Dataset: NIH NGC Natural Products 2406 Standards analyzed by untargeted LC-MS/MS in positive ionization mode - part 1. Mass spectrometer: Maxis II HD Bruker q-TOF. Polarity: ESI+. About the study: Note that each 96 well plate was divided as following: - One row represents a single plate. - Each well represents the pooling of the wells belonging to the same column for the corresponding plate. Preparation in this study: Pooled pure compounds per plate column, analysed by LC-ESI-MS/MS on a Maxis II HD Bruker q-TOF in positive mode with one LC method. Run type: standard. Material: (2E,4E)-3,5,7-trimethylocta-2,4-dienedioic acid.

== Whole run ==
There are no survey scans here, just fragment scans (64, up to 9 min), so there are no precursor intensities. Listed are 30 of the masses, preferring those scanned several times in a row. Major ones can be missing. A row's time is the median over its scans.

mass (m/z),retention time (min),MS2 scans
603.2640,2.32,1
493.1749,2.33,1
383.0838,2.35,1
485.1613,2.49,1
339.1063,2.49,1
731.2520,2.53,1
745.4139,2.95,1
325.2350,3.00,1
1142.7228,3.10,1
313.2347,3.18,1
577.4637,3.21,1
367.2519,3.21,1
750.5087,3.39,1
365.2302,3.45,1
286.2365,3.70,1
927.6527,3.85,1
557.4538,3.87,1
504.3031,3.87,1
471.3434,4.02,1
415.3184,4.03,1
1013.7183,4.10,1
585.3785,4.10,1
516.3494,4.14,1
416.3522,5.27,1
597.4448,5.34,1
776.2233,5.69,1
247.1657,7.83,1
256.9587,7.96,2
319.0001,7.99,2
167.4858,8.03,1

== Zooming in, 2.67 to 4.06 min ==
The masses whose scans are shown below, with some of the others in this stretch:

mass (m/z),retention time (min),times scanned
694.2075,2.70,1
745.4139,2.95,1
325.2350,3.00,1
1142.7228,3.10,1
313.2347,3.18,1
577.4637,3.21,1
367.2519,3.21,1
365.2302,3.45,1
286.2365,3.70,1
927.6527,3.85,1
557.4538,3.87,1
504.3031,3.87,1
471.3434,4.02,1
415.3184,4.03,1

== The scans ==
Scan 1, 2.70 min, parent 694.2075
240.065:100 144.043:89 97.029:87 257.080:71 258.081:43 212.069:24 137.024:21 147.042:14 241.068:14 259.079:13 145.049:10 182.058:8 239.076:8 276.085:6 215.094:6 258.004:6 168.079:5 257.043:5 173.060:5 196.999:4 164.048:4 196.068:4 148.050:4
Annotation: Tentative composition C35H36NO14+.
Annotated peaks: 97.029: C5H5O2+; 137.024: C7H5O3+; 144.043: C9H6NO+; 168.079: C12H10N+; 173.060: C11H9O2+; 182.058: C12H8NO+; 212.069: C13H10NO2+; 239.076: C8H15O8+; 240.065: C14H10NO3+; 257.043: C14H9O5+; 257.080: C15H13O4+; 258.081: C7H16NO9+; 259.079: C11H15O7+

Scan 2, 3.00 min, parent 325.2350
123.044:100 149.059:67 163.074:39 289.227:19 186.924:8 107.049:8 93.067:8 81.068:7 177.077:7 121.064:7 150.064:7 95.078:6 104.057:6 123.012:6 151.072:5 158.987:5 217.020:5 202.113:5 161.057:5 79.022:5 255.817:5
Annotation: Tentative composition C19H33O4+. This scan alone may not settle the call.
Possible structures for C19H32O4 [M+H]+ (probability): 5-[(2R,12S)-2,12-dihydroxytridecyl]benzene-1,3-diol, CC(O)CCCCCCCCCC(O)Cc1cc(O)cc(O)c1, p=10%; 5-[(2R,11S)-2,11-dihydroxytridecyl]benzene-1,3-diol, CCC(O)CCCCCCCCC(O)Cc1cc(O)cc(O)c1, p=4%; other, p=86%
Annotated peaks: 81.068: C6H9+; 107.049: C7H7O+; 121.064: C8H9O+; 123.044: C7H7O2+; 149.059: C9H9O2+; 163.074: C10H11O2+

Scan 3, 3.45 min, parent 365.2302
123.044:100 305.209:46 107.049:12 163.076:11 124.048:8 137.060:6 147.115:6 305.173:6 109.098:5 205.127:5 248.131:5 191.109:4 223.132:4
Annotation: Tentative composition C21H33O5+.
Possible structures for C21H32O5 [M+H]+ (probability): [1-(3,5-dihydroxyphenyl)-8-oxotridecan-2-yl] acetate, CCCCCC(=O)CCCCCC(Cc1cc(O)cc(O)c1)OC(C)=O, p=16%; other, p=84%
Annotated peaks: 107.049: C7H7O+; 123.044: C7H7O2+; 137.060: C8H9O2+; 163.076: C10H11O2+; 191.109: C12H15O2+; 223.132: C13H19O3+; 305.173: C18H25O4+ loss of C3H8O; 305.209: C19H29O3+ loss of C2H4O2

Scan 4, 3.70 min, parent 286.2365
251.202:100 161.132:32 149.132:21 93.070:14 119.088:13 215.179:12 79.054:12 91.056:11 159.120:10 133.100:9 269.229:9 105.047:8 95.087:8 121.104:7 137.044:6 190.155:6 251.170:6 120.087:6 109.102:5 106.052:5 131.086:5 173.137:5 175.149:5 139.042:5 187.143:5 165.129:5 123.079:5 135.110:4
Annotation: Tentative composition C16H32NO3+.
Annotated peaks: 79.054: C6H7+; 91.056: C7H7+; 93.070: C7H9+; 95.087: C7H11+; 109.102: C8H13+; 123.079: C8H11O+; 131.086: C10H11+; 133.100: C10H13+; 149.132: C11H17+; 175.149: C13H19+; 215.179: C16H23+; 251.202: C16H27O2+ loss of H2O + NH3

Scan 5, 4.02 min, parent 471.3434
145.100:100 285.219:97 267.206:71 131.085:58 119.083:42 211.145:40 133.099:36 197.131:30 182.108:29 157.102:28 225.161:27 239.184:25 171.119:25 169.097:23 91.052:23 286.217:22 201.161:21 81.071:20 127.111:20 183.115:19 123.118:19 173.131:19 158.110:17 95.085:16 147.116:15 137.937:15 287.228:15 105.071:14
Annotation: Tentative composition C30H47O4+.
Annotated peaks: 81.071: C6H9+; 95.085: C7H11+; 105.071: C8H9+; 123.118: C9H15+; 127.111: C8H15O+; 131.085: C10H11+; 145.100: C11H13+; 147.116: C11H15+; 157.102: C12H13+; 173.131: C13H17+; 183.115: C14H15+; 197.131: C15H17+; 285.219: C20H29O+

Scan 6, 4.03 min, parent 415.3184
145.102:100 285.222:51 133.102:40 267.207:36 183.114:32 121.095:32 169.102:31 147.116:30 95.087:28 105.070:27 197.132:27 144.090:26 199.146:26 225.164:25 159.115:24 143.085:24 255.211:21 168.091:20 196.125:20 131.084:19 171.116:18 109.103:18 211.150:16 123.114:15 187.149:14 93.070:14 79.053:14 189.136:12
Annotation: Tentative composition C27H43O3+.
Annotated peaks: 79.053: C6H7+; 93.070: C7H9+; 95.087: C7H11+; 105.070: C8H9+; 109.103: C8H13+; 131.084: C10H11+; 133.102: C10H13+; 143.085: C11H11+; 145.102: C11H13+; 147.116: C11H15+; 169.102: C13H13+; 171.116: C13H15+; 187.149: C14H19+; 197.132: C15H17+; 199.146: C15H19+; 211.150: C16H19+; 225.164: C17H21+; 255.211: C19H27+; 285.222: C20H29O+

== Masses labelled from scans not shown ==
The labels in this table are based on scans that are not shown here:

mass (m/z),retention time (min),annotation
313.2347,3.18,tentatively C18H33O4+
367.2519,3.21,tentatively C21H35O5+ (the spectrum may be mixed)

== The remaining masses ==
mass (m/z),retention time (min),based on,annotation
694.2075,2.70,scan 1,tentatively C35H36NO14+
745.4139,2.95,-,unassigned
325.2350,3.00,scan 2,tentatively C19H33O4+
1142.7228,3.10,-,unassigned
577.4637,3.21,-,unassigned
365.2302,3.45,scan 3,tentatively C21H33O5+
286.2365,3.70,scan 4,tentatively C16H32NO3+
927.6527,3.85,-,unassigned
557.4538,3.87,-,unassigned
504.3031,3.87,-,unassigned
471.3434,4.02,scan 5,tentatively C30H47O4+
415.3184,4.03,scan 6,tentatively C27H43O3+